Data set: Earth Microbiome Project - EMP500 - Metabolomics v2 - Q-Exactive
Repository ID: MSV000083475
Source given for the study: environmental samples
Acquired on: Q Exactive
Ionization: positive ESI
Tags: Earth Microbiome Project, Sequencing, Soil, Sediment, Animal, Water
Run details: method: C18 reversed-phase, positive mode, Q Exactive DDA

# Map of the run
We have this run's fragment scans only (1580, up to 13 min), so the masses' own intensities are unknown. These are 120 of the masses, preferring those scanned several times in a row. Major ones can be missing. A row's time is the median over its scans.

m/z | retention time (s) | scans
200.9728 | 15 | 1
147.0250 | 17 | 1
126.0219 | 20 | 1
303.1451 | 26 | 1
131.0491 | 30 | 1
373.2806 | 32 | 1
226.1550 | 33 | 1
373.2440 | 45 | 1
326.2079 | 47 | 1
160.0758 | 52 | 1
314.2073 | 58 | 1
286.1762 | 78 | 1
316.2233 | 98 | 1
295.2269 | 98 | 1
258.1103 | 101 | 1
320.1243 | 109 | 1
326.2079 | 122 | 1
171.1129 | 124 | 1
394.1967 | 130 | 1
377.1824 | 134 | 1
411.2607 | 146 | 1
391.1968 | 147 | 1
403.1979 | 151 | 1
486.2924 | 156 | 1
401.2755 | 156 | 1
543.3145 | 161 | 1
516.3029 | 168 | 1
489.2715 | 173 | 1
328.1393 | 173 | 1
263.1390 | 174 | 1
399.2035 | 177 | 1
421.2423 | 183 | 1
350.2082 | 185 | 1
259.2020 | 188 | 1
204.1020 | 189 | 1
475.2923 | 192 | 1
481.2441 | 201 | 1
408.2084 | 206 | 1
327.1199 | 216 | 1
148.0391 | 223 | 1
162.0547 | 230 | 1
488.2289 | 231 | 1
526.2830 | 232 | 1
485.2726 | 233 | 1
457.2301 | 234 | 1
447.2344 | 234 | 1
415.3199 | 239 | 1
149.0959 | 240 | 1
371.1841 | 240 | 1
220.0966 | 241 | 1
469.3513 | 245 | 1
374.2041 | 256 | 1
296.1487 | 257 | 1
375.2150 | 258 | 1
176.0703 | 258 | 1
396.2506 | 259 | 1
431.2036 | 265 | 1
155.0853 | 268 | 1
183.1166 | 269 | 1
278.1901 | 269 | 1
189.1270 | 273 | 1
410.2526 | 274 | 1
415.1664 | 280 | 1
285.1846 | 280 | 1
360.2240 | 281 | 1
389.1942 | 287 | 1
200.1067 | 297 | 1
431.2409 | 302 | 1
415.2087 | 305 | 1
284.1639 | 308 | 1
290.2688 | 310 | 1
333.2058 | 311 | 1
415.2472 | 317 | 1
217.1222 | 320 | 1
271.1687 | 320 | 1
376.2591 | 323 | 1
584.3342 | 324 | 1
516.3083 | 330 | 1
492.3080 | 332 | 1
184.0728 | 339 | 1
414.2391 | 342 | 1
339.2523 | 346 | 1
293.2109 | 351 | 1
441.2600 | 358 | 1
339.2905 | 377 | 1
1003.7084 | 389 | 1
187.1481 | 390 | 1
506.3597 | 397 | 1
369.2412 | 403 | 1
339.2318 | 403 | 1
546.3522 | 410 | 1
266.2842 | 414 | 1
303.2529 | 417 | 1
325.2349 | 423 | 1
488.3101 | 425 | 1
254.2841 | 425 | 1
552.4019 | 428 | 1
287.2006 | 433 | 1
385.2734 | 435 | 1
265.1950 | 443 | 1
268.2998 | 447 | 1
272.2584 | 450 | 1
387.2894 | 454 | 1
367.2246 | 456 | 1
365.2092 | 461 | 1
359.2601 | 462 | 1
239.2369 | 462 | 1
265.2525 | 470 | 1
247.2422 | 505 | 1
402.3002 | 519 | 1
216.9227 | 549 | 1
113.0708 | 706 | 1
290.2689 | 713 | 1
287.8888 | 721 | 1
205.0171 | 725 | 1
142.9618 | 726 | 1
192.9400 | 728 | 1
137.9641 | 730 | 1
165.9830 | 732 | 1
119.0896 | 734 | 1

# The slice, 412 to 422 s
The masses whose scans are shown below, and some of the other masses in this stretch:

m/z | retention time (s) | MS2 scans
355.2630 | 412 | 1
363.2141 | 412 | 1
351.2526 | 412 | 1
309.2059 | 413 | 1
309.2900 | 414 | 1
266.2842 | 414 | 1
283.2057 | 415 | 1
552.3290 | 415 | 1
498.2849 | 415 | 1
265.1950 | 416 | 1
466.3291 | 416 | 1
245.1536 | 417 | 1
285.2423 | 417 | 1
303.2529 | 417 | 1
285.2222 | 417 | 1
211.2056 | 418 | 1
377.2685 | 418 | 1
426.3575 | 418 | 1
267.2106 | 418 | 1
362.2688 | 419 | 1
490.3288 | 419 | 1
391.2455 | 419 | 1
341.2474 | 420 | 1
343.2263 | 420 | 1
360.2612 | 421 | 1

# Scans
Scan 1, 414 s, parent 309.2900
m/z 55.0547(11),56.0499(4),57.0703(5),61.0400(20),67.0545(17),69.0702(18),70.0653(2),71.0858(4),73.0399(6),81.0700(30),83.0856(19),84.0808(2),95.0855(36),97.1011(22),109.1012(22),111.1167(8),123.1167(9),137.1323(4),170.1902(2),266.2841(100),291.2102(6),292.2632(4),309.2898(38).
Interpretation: Tentatively [(9Z,12Z)-octadeca-9,12-dienyl]urea, CCCCCC=CCC=CCCCCCCCCNC(N)=O or a related isomer (C19H36N2O, [M+H]+). Likely class: Carboximidic acids and derivatives.
Candidates for C19H36N2O [M+H]+, with the chance of each: 0.35 [(9Z,12Z)-octadeca-9,12-dienyl]urea, CCCCCC=CCC=CCCCCCCCCNC(N)=O; 0.65 other
Peak formulas, by exact mass: 55.0547 = C4H7+; 56.0499 = C3H6N+; 57.0703 = C4H9+; 67.0545 = C5H7+; 69.0702 = C5H9+; 71.0858 = C5H11+; 73.0399 = C2H5N2O+; 81.0700 = C6H9+; 83.0856 = C6H11+; 95.0855 = C7H11+; 97.1011 = C7H13+; 109.1012 = C8H13+; 111.1167 = C8H15+; 123.1167 = C9H15+; 137.1323 = C10H17+; 266.2841 = C18H36N+ loss of HNCO; 309.2898 = precursor

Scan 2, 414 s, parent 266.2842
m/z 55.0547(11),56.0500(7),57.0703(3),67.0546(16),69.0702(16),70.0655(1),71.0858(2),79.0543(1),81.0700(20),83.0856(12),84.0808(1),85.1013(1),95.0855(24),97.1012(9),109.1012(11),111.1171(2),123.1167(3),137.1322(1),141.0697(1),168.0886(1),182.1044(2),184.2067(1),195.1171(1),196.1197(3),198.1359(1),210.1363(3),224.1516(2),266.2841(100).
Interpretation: Ion formula C18H36N+; adduct and structure open.
Peak formulas, by exact mass: 55.0547 = C4H7+; 56.0500 = C3H6N+; 57.0703 = C4H9+; 67.0546 = C5H7+; 69.0702 = C5H9+; 71.0858 = C5H11+; 79.0543 = C6H7+; 81.0700 = C6H9+; 83.0856 = C6H11+; 84.0808 = C5H10N+; 85.1013 = C6H13+; 95.0855 = C7H11+; 97.1012 = C7H13+; 109.1012 = C8H13+; 111.1171 = C8H15+; 123.1167 = C9H15+; 266.2841 = precursor

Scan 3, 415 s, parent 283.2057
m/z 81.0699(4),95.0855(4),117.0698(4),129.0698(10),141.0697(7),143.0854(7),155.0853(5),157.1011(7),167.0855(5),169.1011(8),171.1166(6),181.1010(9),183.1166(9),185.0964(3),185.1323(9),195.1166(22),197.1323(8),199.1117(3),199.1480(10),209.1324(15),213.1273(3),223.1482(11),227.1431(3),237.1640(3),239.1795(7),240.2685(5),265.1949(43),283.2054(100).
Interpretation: Ion formula C20H27O+; adduct and structure open.
Peak formulas, by exact mass: 81.0699 = C6H9+; 95.0855 = C7H11+; 117.0698 = C9H9+; 129.0698 = C10H9+; 141.0697 = C11H9+; 143.0854 = C11H11+; 155.0853 = C12H11+; 157.1011 = C12H13+; 167.0855 = C13H11+; 169.1011 = C13H13+; 171.1166 = C13H15+; 181.1010 = C14H13+; 183.1166 = C14H15+; 185.0964 = C13H13O+ loss of C7H14; 185.1323 = C14H17+ loss of C6H10O; 195.1166 = C15H15+ loss of C5H12O; 197.1323 = C15H17+ loss of C5H10O; 199.1117 = C14H15O+ loss of C6H12; 199.1480 = C15H19+ loss of C5H8O; 209.1324 = C16H17+ loss of C4H10O; 213.1273 = C15H17O+ loss of C5H10; 223.1482 = C17H19+ loss of C3H8O; 227.1431 = C16H19O+ loss of C4H8; 237.1640 = C18H21+ loss of C2H6O; 239.1795 = C18H23+ loss of C2H4O; 265.1949 = C20H25+ loss of H2O; 283.2054 = precursor

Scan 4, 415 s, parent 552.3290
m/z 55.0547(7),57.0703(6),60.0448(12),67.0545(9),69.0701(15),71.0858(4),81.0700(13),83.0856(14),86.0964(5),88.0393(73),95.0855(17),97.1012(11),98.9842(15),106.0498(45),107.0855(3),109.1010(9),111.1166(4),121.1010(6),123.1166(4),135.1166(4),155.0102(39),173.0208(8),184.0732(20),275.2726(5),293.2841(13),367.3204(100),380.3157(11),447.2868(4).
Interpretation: A weak lead: LPS 20:1, C26H50NO9P, [M+H]+.
Peak formulas, by exact mass: 55.0547 = C4H7+; 57.0703 = C4H9+; 60.0448 = C2H6NO+; 67.0545 = C5H7+; 69.0701 = C5H9+; 81.0700 = C6H9+; 83.0856 = C6H11+; 86.0964 = C5H12N+; 88.0393 = C3H6NO2+; 95.0855 = C7H11+; 97.1012 = C7H13+; 98.9842 = H4O4P+; 106.0498 = C3H8NO3+; 109.1010 = C8H13+; 121.1010 = C9H13+; 123.1166 = C9H15+; 155.0102 = C3H8O5P+; 173.0208 = C3H10O6P+; 184.0732 = C5H15NO4P+; 275.2726 = C20H35+; 293.2841 = C20H37O+; 367.3204 = C23H43O3+; 380.3157 = C23H42NO3+

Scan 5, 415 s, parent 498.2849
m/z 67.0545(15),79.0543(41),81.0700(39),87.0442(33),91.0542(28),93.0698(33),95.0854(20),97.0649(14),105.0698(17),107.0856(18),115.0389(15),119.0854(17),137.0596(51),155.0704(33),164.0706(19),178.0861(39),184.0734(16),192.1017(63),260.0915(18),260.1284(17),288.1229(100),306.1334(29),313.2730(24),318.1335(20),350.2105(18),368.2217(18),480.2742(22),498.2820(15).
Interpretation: Tentative composition C29H40NO6+.
Peak formulas, by exact mass: 67.0545 = C5H7+; 79.0543 = C6H7+; 81.0700 = C6H9+; 87.0442 = C4H7O2+; 91.0542 = C7H7+; 93.0698 = C7H9+; 95.0854 = C7H11+; 97.0649 = C6H9O+; 105.0698 = C8H9+; 107.0856 = C8H11+; 115.0389 = C5H7O3+; 119.0854 = C9H11+; 137.0596 = C8H9O2+; 155.0704 = C8H11O3+; 164.0706 = C9H10NO2+; 178.0861 = C10H12NO2+; 192.1017 = C11H14NO2+; 260.0915 = C14H14NO4+; 260.1284 = C15H18NO3+; 288.1229 = C16H18NO4+; 306.1334 = C16H20NO5+; 318.1335 = C17H20NO5+; 350.2105 = C23H28NO2+; 368.2217 = C23H30NO3+; 480.2742 = C29H38NO5+ loss of H2O; 498.2820 = precursor

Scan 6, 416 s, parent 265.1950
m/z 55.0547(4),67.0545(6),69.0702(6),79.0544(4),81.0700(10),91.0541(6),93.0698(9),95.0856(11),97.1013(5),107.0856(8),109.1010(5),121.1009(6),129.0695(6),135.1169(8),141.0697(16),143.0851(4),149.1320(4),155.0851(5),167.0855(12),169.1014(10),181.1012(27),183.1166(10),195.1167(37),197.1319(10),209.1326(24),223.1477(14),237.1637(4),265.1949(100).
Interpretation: Ion formula C20H25+; adduct and structure open.
Peak formulas, by exact mass: 55.0547 = C4H7+; 67.0545 = C5H7+; 69.0702 = C5H9+; 79.0544 = C6H7+; 81.0700 = C6H9+; 91.0541 = C7H7+; 93.0698 = C7H9+; 95.0856 = C7H11+; 97.1013 = C7H13+; 107.0856 = C8H11+; 109.1010 = C8H13+; 121.1009 = C9H13+; 129.0695 = C10H9+; 135.1169 = C10H15+; 141.0697 = C11H9+; 143.0851 = C11H11+; 149.1320 = C11H17+; 155.0851 = C12H11+; 167.0855 = C13H11+ loss of C7H14; 169.1014 = C13H13+ loss of C7H12; 181.1012 = C14H13+ loss of C6H12; 183.1166 = C14H15+ loss of C6H10; 195.1167 = C15H15+ loss of C5H10; 197.1319 = C15H17+ loss of C5H8; 209.1326 = C16H17+ loss of C4H8; 223.1477 = C17H19+ loss of C3H6; 237.1637 = C18H21+ loss of C2H4; 265.1949 = precursor

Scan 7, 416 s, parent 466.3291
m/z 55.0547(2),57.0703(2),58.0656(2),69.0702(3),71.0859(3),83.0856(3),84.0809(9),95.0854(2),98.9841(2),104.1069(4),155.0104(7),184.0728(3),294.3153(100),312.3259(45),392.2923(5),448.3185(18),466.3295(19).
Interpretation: Likely formula C23H48NO6P ([M+H]+, ion C23H49NO6P+). Likely class: Glycerophospholipids.
Peak formulas, by exact mass: 84.0809 = C5H10N+; 155.0104 = C3H8O5P+; 294.3153 = C20H40N+; 312.3259 = C20H42NO+; 392.2923 = C20H43NO4P+ loss of C3H6O2; 448.3185 = C23H47NO5P+ loss of H2O; 466.3295 = precursor

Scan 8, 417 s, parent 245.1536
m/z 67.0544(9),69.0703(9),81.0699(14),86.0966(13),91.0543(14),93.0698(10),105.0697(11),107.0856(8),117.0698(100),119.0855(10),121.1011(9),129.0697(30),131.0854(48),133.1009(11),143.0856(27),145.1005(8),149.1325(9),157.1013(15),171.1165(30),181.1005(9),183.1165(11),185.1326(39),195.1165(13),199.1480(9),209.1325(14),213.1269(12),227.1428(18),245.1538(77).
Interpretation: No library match. Formula: undetermined. Losses from the precursor: H2O to 227.1428, CH4O to 213.1269, 2 H2O to 209.1325, C2H4O2 to 185.1326. Fragments with one fitting formula: 171.1165 C13H15+, 157.1013 C12H13+, 149.1325 C11H17+, 143.0856 C11H11+, 133.1009 C10H13+, 131.0854 C10H11+, 129.0697 C10H9+, 121.1011 C9H13+, 119.0855 C9H11+, 117.0698 C9H9+, 107.0856 C8H11+, 105.0697 C8H9+, 93.0698 C7H9+, 91.0543 C7H7+, 86.0966 C5H12N+, 81.0699 C6H9+, 69.0703 C5H9+, 67.0544 C5H7+.

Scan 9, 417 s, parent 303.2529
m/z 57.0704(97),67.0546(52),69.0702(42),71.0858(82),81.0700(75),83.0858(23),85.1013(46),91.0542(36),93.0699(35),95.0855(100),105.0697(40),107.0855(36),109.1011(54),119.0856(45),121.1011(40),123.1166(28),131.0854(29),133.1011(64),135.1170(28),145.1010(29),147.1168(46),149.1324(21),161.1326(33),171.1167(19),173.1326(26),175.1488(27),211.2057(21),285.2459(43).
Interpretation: Likely formula C17H34O4 ([M+H]+, ion C17H35O4+). Likely class: Glycerolipids.
Peak formulas, by exact mass: 57.0704 = C4H9+; 67.0546 = C5H7+; 69.0702 = C5H9+; 71.0858 = C5H11+; 81.0700 = C6H9+; 83.0858 = C6H11+; 85.1013 = C6H13+; 91.0542 = C7H7+; 93.0699 = C7H9+; 95.0855 = C7H11+; 105.0697 = C8H9+; 107.0855 = C8H11+; 109.1011 = C8H13+; 119.0856 = C9H11+; 121.1011 = C9H13+; 123.1166 = C9H15+; 131.0854 = C10H11+; 133.1011 = C10H13+; 135.1170 = C10H15+; 145.1010 = C11H13+; 147.1168 = C11H15+; 149.1324 = C11H17+; 161.1326 = C12H17+; 211.2057 = C14H27O+ loss of C3H8O3

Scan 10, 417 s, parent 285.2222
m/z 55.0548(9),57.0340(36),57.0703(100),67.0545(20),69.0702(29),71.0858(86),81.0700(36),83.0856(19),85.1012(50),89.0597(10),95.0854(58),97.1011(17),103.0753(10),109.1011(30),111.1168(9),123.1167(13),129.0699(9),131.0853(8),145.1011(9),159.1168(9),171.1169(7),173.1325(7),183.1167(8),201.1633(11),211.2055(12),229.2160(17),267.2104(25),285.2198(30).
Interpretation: Ion formula C20H29O+; adduct and structure open.
Peak formulas, by exact mass: 55.0548 = C4H7+; 57.0340 = C3H5O+; 57.0703 = C4H9+; 67.0545 = C5H7+; 69.0702 = C5H9+; 71.0858 = C5H11+; 81.0700 = C6H9+; 83.0856 = C6H11+; 85.1012 = C6H13+; 95.0854 = C7H11+; 97.1011 = C7H13+; 109.1011 = C8H13+; 111.1168 = C8H15+; 123.1167 = C9H15+; 129.0699 = C10H9+; 131.0853 = C10H11+; 145.1011 = C11H13+; 159.1168 = C12H15+; 171.1169 = C13H15+; 173.1325 = C13H17+; 183.1167 = C14H15+; 201.1633 = C15H21+ loss of C5H8O; 267.2104 = C20H27+ loss of H2O; 285.2198 = precursor

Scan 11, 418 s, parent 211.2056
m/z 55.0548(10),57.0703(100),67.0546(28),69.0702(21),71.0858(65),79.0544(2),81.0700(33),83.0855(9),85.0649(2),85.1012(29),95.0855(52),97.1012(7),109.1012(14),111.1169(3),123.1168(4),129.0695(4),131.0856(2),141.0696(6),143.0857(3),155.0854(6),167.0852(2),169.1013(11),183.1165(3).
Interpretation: Ion formula C14H27O+; adduct and structure open. Likely class: Fatty Acyls.
Peak formulas, by exact mass: 55.0548 = C4H7+; 57.0703 = C4H9+; 67.0546 = C5H7+; 69.0702 = C5H9+; 71.0858 = C5H11+; 81.0700 = C6H9+; 83.0855 = C6H11+; 85.1012 = C6H13+; 95.0855 = C7H11+; 97.1012 = C7H13+; 109.1012 = C8H13+; 123.1168 = C9H15+ loss of C5H12O

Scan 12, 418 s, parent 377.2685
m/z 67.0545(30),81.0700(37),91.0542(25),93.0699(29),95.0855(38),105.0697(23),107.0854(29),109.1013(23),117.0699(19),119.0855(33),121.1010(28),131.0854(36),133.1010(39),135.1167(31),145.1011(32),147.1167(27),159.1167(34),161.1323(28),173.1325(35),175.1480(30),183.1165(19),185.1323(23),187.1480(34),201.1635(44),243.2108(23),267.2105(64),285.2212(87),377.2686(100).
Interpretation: Ion formula C23H37O4+; adduct and structure open.
Peak formulas, by exact mass: 67.0545 = C5H7+; 81.0700 = C6H9+; 91.0542 = C7H7+; 93.0699 = C7H9+; 95.0855 = C7H11+; 105.0697 = C8H9+; 107.0854 = C8H11+; 109.1013 = C8H13+; 117.0699 = C9H9+; 119.0855 = C9H11+; 121.1010 = C9H13+; 131.0854 = C10H11+; 133.1010 = C10H13+; 135.1167 = C10H15+; 145.1011 = C11H13+; 147.1167 = C11H15+; 159.1167 = C12H15+; 161.1323 = C12H17+; 173.1325 = C13H17+; 175.1480 = C13H19+; 183.1165 = C14H15+; 185.1323 = C14H17+; 187.1480 = C14H19+; 201.1635 = C15H21+; 243.2108 = C18H27+; 267.2105 = C20H27+; 285.2212 = C20H29O+ loss of C3H8O3; 377.2686 = precursor

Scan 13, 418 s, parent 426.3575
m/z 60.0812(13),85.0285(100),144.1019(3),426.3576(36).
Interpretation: Ion formula C25H48NO4+; adduct and structure open. Likely class: Fatty Acyls.
Peak formulas, by exact mass: 60.0812 = C3H10N+; 85.0285 = C4H5O2+; 426.3576 = precursor

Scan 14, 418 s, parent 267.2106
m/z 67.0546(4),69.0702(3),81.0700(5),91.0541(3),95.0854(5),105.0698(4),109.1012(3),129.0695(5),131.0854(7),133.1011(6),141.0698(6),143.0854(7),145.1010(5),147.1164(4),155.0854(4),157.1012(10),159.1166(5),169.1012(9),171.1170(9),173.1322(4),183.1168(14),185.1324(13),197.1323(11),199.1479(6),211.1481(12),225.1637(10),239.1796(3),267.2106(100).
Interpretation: Ion formula C20H27+; adduct and structure open.
Peak formulas, by exact mass: 67.0546 = C5H7+; 69.0702 = C5H9+; 81.0700 = C6H9+; 91.0541 = C7H7+; 95.0854 = C7H11+; 105.0698 = C8H9+; 109.1012 = C8H13+; 129.0695 = C10H9+; 131.0854 = C10H11+; 133.1011 = C10H13+; 141.0698 = C11H9+; 143.0854 = C11H11+; 145.1010 = C11H13+; 147.1164 = C11H15+; 155.0854 = C12H11+; 157.1012 = C12H13+; 159.1166 = C12H15+; 169.1012 = C13H13+ loss of C7H14; 171.1170 = C13H15+ loss of C7H12; 173.1322 = C13H17+ loss of C7H10; 183.1168 = C14H15+ loss of C6H12; 185.1324 = C14H17+ loss of C6H10; 197.1323 = C15H17+ loss of C5H10; 199.1479 = C15H19+ loss of C5H8; 211.1481 = C16H19+ loss of C4H8; 225.1637 = C17H21+ loss of C3H6; 239.1796 = C18H23+ loss of C2H4; 267.2106 = precursor

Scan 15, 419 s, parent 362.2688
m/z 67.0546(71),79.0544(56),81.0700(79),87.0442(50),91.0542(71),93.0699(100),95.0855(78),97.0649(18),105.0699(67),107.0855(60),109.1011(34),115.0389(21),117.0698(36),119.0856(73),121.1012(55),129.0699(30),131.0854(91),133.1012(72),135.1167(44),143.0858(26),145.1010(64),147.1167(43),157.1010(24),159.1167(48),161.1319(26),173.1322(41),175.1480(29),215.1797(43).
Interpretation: Ion formula C22H36NO3+; adduct and structure open.
Peak formulas, by exact mass: 67.0546 = C5H7+; 79.0544 = C6H7+; 81.0700 = C6H9+; 87.0442 = C4H7O2+; 91.0542 = C7H7+; 93.0699 = C7H9+; 95.0855 = C7H11+; 97.0649 = C6H9O+; 105.0699 = C8H9+; 107.0855 = C8H11+; 109.1011 = C8H13+; 115.0389 = C5H7O3+; 117.0698 = C9H9+; 119.0856 = C9H11+; 121.1012 = C9H13+; 129.0699 = C10H9+; 131.0854 = C10H11+; 133.1012 = C10H13+; 135.1167 = C10H15+; 143.0858 = C11H11+; 145.1010 = C11H13+; 147.1167 = C11H15+; 157.1010 = C12H13+; 159.1167 = C12H15+; 161.1319 = C12H17+; 173.1322 = C13H17+; 175.1480 = C13H19+; 215.1797 = C16H23+

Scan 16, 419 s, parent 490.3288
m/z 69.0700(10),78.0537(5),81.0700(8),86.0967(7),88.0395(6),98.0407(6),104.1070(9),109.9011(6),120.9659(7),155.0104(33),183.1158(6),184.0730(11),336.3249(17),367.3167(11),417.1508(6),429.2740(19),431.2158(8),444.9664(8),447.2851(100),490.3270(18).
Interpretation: Likely the lipid LPE O-18:0 (C23H50NO6P, [M+Na]+). This scan alone may not settle the call.
Peak formulas, by exact mass: 69.0700 = C5H9+; 81.0700 = C6H9+; 86.0967 = C5H12N+; 88.0395 = C3H6NO2+; 104.1070 = C5H14NO+; 429.2740 = C21H43NaO5P+ loss of C2H7NO; 447.2851 = C21H45NaO6P+ loss of C2H5N; 490.3270 = precursor

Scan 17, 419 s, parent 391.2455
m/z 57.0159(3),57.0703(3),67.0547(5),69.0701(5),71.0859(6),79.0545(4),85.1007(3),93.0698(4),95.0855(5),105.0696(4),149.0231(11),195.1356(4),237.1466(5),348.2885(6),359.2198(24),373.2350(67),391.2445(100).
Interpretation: Likely formula C21H36O5 ([M+Na]+, ion C21H36NaO5+). Likely class: Fatty Acyls.
Candidates for C21H36O5 [M+Na]+, with the chance of each: 0.10 CCCCC(O)CC=CC1C(O)CC(=O)C1CCCCCCC(=O)OC; 0.09 Carboprost, CCCCCC(C)(O)C=CC1C(O)CC(O)C1CC=CCCCC(=O)O; 0.04 CCCC(C)(O)CC=CC1C(O)CC(=O)C1CCCCCCC(=O)OC; 0.03 CCCCC(C)(O)CC=CC1C(O)CC(=O)C1CCCCCC(=O)OC; 0.03 CCCCCC(O)C=CC1C(O)CC(=O)C1CCCCCCC(=O)OC; 0.71 other
Peak formulas, by exact mass: 57.0703 = C4H9+; 67.0547 = C5H7+; 69.0701 = C5H9+; 71.0859 = C5H11+; 79.0545 = C6H7+; 85.1007 = C6H13+; 93.0698 = C7H9+; 95.0855 = C7H11+; 105.0696 = C8H9+; 149.0231 = C8H5O3+; 195.1356 = C10H20NaO2+; 237.1466 = C12H22NaO3+; 359.2198 = C20H32NaO4+ loss of CH4O; 373.2350 = C21H34NaO4+ loss of H2O; 391.2445 = precursor

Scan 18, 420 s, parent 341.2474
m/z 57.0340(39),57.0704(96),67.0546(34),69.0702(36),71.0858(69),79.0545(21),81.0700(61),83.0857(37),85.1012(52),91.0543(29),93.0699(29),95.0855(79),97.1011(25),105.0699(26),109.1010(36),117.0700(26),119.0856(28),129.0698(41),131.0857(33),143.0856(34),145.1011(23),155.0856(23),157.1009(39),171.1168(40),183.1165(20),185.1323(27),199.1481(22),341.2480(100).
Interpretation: Tentative composition C23H33O2+.
Peak formulas, by exact mass: 57.0340 = C3H5O+; 57.0704 = C4H9+; 67.0546 = C5H7+; 69.0702 = C5H9+; 71.0858 = C5H11+; 79.0545 = C6H7+; 81.0700 = C6H9+; 83.0857 = C6H11+; 85.1012 = C6H13+; 91.0543 = C7H7+; 93.0699 = C7H9+; 95.0855 = C7H11+; 97.1011 = C7H13+; 105.0699 = C8H9+; 109.1010 = C8H13+; 117.0700 = C9H9+; 119.0856 = C9H11+; 129.0698 = C10H9+; 131.0857 = C10H11+; 143.0856 = C11H11+; 145.1011 = C11H13+; 155.0856 = C12H11+; 157.1009 = C12H13+; 171.1168 = C13H15+; 183.1165 = C14H15+; 185.1323 = C14H17+; 199.1481 = C15H19+; 341.2480 = precursor

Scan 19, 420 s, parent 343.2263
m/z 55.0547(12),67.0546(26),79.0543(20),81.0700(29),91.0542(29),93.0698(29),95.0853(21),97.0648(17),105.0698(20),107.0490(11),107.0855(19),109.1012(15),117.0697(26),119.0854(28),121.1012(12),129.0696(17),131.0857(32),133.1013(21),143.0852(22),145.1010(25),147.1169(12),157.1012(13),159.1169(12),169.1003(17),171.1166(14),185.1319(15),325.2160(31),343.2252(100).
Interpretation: Ion formula C22H31O3+; adduct and structure open.
Peak formulas, by exact mass: 55.0547 = C4H7+; 67.0546 = C5H7+; 79.0543 = C6H7+; 81.0700 = C6H9+; 91.0542 = C7H7+; 93.0698 = C7H9+; 95.0853 = C7H11+; 97.0648 = C6H9O+; 105.0698 = C8H9+; 107.0490 = C7H7O+; 107.0855 = C8H11+; 109.1012 = C8H13+; 117.0697 = C9H9+; 119.0854 = C9H11+; 121.1012 = C9H13+; 129.0696 = C10H9+; 131.0857 = C10H11+; 133.1013 = C10H13+; 143.0852 = C11H11+; 145.1010 = C11H13+; 147.1169 = C11H15+; 157.1012 = C12H13+; 159.1169 = C12H15+; 169.1003 = C13H13+; 171.1166 = C13H15+; 185.1319 = C14H17+; 325.2160 = C22H29O2+ loss of H2O; 343.2252 = precursor

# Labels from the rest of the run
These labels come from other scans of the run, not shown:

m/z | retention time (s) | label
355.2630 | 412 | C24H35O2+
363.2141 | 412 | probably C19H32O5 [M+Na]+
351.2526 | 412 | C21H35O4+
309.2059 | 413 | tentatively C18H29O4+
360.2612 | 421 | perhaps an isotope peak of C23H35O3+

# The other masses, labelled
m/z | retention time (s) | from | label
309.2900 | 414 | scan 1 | tentatively [(9Z,12Z)-octadeca-9,12-dienyl]urea or an isomer, C19H36N2O [M+H]+
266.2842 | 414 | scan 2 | C18H36N+
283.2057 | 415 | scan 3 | C20H27O+
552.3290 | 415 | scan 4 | tentatively LPS 20:1, C26H50NO9P [M+H]+
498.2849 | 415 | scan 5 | tentatively C29H40NO6+
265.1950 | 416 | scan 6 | C20H25+
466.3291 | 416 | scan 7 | probably C23H48NO6P [M+H]+
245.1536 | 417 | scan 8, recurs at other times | unknown (perhaps background, or a peak's tail)
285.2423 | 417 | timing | probably [M+H-H2O]+ of the molecule that gives 303.2529 (C17H34O4)
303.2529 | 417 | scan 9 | probably C17H34O4 [M+H]+
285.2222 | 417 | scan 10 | C20H29O+
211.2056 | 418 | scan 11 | C14H27O+
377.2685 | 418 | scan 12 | C23H37O4+
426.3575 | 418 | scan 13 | C25H48NO4+
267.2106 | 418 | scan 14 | C20H27+
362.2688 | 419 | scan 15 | C22H36NO3+
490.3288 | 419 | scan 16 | likely LPE O-18:0, C23H50NO6P [M+Na]+
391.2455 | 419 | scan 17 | probably C21H36O5 [M+Na]+
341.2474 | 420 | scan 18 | tentatively C23H33O2+
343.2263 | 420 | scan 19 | C22H31O3+

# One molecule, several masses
- At 417 s, 2 masses probably come from one molecule, C17H34O4: 303.2529 [M+H]+ and 285.2423 [M+H-H2O]+.